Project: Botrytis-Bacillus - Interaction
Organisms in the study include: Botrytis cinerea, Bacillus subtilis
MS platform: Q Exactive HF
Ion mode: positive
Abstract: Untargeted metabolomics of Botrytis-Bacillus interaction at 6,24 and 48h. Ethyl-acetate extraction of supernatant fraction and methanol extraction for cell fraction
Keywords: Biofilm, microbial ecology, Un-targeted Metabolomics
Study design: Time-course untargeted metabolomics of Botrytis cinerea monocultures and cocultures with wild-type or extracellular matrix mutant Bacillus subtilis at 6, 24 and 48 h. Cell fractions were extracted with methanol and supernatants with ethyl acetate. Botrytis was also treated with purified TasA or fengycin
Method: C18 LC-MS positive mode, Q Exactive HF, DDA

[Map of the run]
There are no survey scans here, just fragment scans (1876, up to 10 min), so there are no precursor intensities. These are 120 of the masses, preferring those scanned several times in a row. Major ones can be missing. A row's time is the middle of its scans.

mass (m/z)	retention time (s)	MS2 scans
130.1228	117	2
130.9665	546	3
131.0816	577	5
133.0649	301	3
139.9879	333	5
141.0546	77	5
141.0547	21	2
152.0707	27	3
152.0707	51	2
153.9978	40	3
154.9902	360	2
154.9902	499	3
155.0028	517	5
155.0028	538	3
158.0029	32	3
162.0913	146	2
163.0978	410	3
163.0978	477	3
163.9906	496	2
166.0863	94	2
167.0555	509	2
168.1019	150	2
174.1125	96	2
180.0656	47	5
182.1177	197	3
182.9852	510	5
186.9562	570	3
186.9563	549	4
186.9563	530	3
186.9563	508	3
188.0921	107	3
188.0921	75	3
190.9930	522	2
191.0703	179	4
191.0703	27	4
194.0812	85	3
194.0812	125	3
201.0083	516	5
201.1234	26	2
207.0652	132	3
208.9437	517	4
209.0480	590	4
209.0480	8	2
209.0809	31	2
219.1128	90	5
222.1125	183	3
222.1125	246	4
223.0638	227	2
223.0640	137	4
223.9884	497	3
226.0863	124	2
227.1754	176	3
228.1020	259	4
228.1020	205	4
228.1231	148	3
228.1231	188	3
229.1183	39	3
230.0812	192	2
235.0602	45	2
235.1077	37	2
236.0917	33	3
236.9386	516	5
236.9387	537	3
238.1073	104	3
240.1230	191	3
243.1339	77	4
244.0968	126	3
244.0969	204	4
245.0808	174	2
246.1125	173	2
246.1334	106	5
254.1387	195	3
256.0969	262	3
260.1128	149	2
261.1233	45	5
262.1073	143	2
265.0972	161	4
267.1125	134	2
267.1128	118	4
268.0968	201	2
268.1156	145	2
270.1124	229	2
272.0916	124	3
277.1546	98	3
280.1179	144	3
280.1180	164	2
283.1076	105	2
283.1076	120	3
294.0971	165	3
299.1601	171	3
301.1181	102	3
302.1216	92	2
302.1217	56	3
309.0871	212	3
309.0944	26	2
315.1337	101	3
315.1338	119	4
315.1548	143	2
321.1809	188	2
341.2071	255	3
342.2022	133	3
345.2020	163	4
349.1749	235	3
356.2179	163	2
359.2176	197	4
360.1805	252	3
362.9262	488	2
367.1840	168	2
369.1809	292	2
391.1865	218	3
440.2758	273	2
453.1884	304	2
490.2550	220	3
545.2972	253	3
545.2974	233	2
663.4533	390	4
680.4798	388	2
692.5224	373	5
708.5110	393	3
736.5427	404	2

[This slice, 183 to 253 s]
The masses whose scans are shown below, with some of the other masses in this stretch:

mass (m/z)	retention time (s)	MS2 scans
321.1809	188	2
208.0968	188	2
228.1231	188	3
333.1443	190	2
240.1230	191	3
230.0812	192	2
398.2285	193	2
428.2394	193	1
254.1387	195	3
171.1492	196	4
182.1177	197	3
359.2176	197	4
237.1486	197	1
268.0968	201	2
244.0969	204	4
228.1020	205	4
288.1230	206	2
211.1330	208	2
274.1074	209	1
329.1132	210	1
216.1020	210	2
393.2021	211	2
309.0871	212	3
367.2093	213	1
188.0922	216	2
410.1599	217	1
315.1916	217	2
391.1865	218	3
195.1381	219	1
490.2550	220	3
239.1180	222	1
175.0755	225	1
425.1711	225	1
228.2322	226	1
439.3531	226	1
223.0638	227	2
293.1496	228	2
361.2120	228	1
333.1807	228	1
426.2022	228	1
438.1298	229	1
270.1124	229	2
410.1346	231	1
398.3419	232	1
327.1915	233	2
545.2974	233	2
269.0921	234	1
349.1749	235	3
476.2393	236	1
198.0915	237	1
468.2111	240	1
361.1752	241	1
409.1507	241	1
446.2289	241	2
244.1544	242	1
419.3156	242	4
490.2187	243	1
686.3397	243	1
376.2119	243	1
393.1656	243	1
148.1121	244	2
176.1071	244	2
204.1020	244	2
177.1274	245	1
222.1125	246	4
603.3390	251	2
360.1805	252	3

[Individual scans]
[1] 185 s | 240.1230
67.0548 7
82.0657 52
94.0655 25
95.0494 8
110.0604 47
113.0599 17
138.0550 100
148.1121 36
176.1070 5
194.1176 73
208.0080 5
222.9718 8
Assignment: Peaks explained: 194.1176 C11H16NO2+, 138.0550 C7H8NO2+, 82.0657 C5H8N+. Likely formula C12H17NO4 ([M+H]+, ion C12H18NO4+).

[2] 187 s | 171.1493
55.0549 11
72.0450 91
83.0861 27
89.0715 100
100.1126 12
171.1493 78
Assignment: Assigned product ions: 100.1126 C6H14N+, 89.0715 C3H9N2O+, 83.0861 C6H11+, 72.0450 C3H6NO+, 55.0549 C4H7+. Likely formula C9H18N2O ([M+H]+, ion C9H19N2O+).
Candidates for C9H18N2O [M+H]+, with the chance of each:
- 3-Cyclohexyl-1,1-dimethylurea, CN(C)C(=O)NC1CCCCC1 (0.28)
- something else (0.72)

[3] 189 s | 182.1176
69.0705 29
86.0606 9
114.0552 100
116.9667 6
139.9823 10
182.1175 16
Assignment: Assigned ions: 114.0552 C5H8NO2+, 69.0705 C5H9+. Ion formula C10H16NO2+; adduct and structure open.
Candidates for C10H15NO2 [M+H]+, with the chance of each:
- 3-methyl-1-(3-methylbut-2-enyl)pyrrolidine-2,5-dione, CC(C)=CCN1C(=O)CC(C)C1=O (0.13)
- 3-methyl-1-pent-2-enylpyrrolidine-2,5-dione, CCC=CCN1C(=O)CC(C)C1=O (0.07)
- 1-pent-4-enylpiperidine-2,6-dione, C=CCCCN1C(=O)CCCC1=O (0.05)
- something else (0.75)

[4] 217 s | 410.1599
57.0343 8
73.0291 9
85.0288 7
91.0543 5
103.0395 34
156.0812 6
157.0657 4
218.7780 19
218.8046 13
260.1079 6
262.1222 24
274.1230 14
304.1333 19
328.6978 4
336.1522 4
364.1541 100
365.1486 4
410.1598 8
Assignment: Precursor loses CH2O2 to 364.1541. Peaks explained: 364.1541 C22H22NO4+, 304.1333 C20H18NO2+, 274.1230 C19H16NO+, 262.1222 C18H16NO+, 103.0395 C4H7O3+, 73.0291 C3H5O2+. Best ion formula, uncertain: C23H24NO6+.

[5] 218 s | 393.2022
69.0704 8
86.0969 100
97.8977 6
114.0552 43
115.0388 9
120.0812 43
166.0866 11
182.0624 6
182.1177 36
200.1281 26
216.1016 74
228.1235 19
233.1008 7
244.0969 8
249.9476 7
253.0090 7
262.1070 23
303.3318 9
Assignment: Assigned product ions: 216.1016 C13H14NO2+, 120.0812 C8H10N+, 114.0552 C5H8NO2+, 86.0969 C5H12N+. Best ion formula, uncertain: C20H29N2O6+.

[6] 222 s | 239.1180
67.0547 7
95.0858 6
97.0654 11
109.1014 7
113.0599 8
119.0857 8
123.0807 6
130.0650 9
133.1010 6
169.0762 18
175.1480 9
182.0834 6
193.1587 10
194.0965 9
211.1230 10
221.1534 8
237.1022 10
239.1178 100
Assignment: Precursor loses CO to 211.1230, CH3NO to 194.0965. Fragments: 211.1230 C14H15N2+, 169.0762 C11H9N2+, 130.0650 C9H8N+, 97.0654 C6H9O+. Likely formula C15H14N2O ([M+H]+, ion C15H15N2O+).

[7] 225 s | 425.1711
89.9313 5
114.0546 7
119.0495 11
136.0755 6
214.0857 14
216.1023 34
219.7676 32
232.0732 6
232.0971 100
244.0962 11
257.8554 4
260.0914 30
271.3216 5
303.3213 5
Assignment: Fragment formulas: 260.0914 C14H14NO4+, 232.0971 C13H14NO3+, 216.1023 C13H14NO2+, 214.0857 C13H12NO2+, 119.0495 C8H7O+, 114.0546 C5H8NO2+. Likely formula C23H24N2O6 ([M+H]+, ion C23H25N2O6+).

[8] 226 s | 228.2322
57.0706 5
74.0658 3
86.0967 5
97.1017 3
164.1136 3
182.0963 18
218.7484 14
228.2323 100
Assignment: Best ion formula, uncertain: C14H30NO+. This scan alone may not settle the call.

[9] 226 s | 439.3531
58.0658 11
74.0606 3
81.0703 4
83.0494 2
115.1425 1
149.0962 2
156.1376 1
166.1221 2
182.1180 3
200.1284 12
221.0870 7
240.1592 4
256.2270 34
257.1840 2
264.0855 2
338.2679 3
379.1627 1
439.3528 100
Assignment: Assigned product ions: 256.2270 C15H30NO2+, 200.1284 C10H18NO3+, 58.0658 C3H8N+. [M+H]+ of C25H46N2O4; best candidate, uncertain: CC1(C)CC2(CC(C)(C)N1)OC1(CCCCCCCCCCC1)N(CC(O)CO)C2=O. Class: Azaspirodecane derivatives.
Candidates for C25H46N2O4 [M+H]+, with the chance of each:
- CC1(C)CC2(CC(C)(C)N1)OC1(CCCCCCCCCCC1)N(CC(O)CO)C2=O (0.61)
- something else (0.39)

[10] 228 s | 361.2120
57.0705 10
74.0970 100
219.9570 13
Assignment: Fragment formulas: 74.0970 C4H12N+, 57.0705 C4H9+. Best ion formula, uncertain: C20H29N2O4+.

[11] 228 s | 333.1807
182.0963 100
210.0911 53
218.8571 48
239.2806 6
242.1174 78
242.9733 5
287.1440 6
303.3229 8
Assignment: Precursor loses C3H9NO2 to 242.1174. Fragments: 242.1174 C15H16NO2+, 182.0963 C13H12N+. Best ion formula, uncertain: C18H25N2O4+.

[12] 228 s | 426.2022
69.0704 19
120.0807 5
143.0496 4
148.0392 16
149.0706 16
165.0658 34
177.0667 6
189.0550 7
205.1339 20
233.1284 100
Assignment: Likely formula C23H27N3O5 ([M+H]+, ion C23H28N3O5+).

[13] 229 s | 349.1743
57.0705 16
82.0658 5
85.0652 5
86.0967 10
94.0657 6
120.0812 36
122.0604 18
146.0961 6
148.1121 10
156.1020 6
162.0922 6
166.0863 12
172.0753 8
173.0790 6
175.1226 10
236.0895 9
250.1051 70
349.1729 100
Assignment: Likely formula C16H26N2O5 ([M+Na]+, ion C16H26N2NaO5+). This ion alone may not settle the call.

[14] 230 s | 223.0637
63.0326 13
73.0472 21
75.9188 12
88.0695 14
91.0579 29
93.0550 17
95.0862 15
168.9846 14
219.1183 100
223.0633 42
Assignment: Likely siloxane background ion. This scan alone may not settle the call.

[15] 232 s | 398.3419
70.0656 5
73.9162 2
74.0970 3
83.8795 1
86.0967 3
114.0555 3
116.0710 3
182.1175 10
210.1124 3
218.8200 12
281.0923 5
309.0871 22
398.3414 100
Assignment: Small ions: 116.0710 C5H10NO2+, 114.0555 C5H8NO2+, 86.0967 C5H12N+, 74.0970 C4H12N+, 70.0656 C4H8N+. Formula: undetermined. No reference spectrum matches.

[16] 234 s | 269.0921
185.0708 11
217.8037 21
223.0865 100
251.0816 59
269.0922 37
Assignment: Precursor loses H2O to 251.0816, CH2O2 to 223.0865. Peaks explained: 251.0816 C15H11N2O2+, 223.0865 C14H11N2O+, 185.0708 C11H9N2O+. [M+H]+ of C15H12N2O3; best candidate, uncertain: 4-oxo-4-(9H-pyrido[3,4-b]indol-1-yl)butanoic acid, O=C(O)CCC(=O)c1nccc2c1[nH]c1ccccc12.
Candidates for C15H12N2O3 [M+H]+, with the chance of each:
- 4-oxo-4-(9H-pyrido[3,4-b]indol-1-yl)butanoic acid, O=C(O)CCC(=O)c1nccc2c1[nH]c1ccccc12 (0.53)
- something else (0.47)

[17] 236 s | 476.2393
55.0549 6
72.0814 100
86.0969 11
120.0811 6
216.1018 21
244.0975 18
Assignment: Small ions: 120.0811 C8H10N+, 86.0969 C5H12N+. Formula: undetermined. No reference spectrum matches.

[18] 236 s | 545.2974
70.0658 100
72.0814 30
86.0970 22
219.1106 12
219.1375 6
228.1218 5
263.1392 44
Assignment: Assigned ions: 263.1392 C14H19N2O3+, 219.1375 C14H19O2+, 86.0970 C5H12N+, 72.0814 C4H10N+, 70.0658 C4H8N+. Likely formula C28H40N4O7 ([M+H]+, ion C28H41N4O7+).

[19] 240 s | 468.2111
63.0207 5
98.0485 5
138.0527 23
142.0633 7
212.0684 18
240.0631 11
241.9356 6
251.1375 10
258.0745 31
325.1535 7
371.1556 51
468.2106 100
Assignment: Likely formula C23H31N3O6 ([M+Na]+, ion C23H31N3NaO6+). This ion alone may not settle the call.

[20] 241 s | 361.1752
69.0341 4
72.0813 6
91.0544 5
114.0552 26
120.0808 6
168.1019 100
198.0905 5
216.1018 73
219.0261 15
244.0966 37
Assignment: Small ions: 120.0808 C8H10N+, 114.0552 C5H8NO2+, 72.0813 C4H10N+. Candidate ion formulas, none certain: C19H25N2O5+, score 0.33. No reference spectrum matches.

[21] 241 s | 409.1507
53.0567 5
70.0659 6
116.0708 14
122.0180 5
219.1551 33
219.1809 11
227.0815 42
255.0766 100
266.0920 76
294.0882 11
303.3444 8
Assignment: Small ions: 116.0708 C5H10NO2+. Candidate ion formulas, none certain: C21H21N4O5+, score 0.28. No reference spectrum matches.

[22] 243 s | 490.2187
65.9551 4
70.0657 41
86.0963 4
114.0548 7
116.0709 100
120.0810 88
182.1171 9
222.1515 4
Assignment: Best ion formula, uncertain: C24H32N3O8+. This ion alone may not settle the call.

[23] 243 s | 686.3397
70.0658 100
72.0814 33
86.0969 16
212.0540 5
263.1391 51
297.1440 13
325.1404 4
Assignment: Best ion formula, uncertain: C34H48N5O10+.

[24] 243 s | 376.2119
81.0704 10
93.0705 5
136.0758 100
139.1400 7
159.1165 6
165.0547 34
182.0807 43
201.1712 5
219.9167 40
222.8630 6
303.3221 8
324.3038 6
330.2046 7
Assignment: Fragment formulas: 182.0807 C9H12NO3+, 165.0547 C9H9O3+, 136.0758 C8H10NO+, 81.0704 C6H9+. Likely formula C21H29NO5 ([M+H]+, ion C21H30NO5+).

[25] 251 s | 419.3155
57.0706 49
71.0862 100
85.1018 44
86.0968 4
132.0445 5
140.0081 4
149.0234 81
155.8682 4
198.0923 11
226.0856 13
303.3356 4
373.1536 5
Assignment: Fragment formulas: 149.0234 C8H5O3+, 71.0862 C5H11+. Likely formula C26H42O4 ([M+H]+, ion C26H43O4+). Class: Benzene and substituted derivatives.

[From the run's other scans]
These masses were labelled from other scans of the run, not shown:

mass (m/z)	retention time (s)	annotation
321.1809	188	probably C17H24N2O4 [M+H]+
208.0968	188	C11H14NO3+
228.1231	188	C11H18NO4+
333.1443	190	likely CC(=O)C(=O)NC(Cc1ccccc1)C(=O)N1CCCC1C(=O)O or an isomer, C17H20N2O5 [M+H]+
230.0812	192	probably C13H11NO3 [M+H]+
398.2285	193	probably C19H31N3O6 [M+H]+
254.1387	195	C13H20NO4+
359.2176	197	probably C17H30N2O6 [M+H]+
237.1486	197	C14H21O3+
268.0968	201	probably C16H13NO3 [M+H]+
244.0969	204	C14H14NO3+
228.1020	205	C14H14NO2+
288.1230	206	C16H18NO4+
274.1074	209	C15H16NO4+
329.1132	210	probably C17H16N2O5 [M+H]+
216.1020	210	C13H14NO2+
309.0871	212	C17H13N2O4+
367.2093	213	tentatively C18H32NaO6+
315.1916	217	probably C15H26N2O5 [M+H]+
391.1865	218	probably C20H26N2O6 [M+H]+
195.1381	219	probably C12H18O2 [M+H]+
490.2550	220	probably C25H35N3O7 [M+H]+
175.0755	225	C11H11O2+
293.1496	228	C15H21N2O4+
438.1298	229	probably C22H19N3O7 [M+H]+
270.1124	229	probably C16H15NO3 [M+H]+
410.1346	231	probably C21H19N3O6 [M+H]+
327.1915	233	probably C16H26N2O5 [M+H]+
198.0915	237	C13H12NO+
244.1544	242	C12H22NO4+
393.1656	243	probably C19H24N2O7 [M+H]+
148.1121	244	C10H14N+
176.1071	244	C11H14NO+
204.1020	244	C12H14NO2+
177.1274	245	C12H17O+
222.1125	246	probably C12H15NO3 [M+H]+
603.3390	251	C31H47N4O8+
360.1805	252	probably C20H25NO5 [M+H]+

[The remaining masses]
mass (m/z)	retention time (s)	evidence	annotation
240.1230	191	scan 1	probably C12H17NO4 [M+H]+
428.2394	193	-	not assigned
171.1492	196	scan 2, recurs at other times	probably C9H18N2O [M+H]+ (perhaps background, or a peak's tail)
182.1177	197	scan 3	C10H16NO2+
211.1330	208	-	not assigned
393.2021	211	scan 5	tentatively C20H29N2O6+
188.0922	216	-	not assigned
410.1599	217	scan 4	tentatively C23H24NO6+
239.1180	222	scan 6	probably C15H14N2O [M+H]+
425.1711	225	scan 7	probably C23H24N2O6 [M+H]+
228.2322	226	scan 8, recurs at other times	tentatively C14H30NO+ (perhaps background, or a peak's tail)
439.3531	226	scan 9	tentatively CC1(C)CC2(CC(C)(C)N1)OC1(CCCCCCCCCCC1)N(CC(O)CO)C2=O, C25H46N2O4 [M+H]+, usually a lab contaminant
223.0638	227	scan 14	probably a siloxane background ion
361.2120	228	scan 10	tentatively C20H29N2O4+
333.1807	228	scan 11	tentatively C18H25N2O4+
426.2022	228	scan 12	probably C23H27N3O5 [M+H]+
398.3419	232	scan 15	not assigned
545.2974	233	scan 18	probably C28H40N4O7 [M+H]+
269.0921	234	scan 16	tentatively 4-oxo-4-(9H-pyrido[3,4-b]indol-1-yl)butanoic acid, C15H12N2O3 [M+H]+
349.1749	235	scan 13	probably C16H26N2O5 [M+Na]+
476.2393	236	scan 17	not assigned
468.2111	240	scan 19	probably C23H31N3O6 [M+Na]+
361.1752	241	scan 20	not assigned
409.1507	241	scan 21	not assigned
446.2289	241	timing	probably [M+H]+ of the molecule that gives 468.2111 (C23H31N3O6)
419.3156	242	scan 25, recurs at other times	probably C26H42O4 [M+H]+ (perhaps background, or a peak's tail)
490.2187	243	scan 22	tentatively C24H32N3O8+
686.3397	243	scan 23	tentatively C34H48N5O10+
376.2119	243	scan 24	probably C21H29NO5 [M+H]+

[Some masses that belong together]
- At 240 s, 2 masses probably come from one molecule, C23H31N3O6: 468.2111 [M+Na]+ and 446.2289 [M+H]+.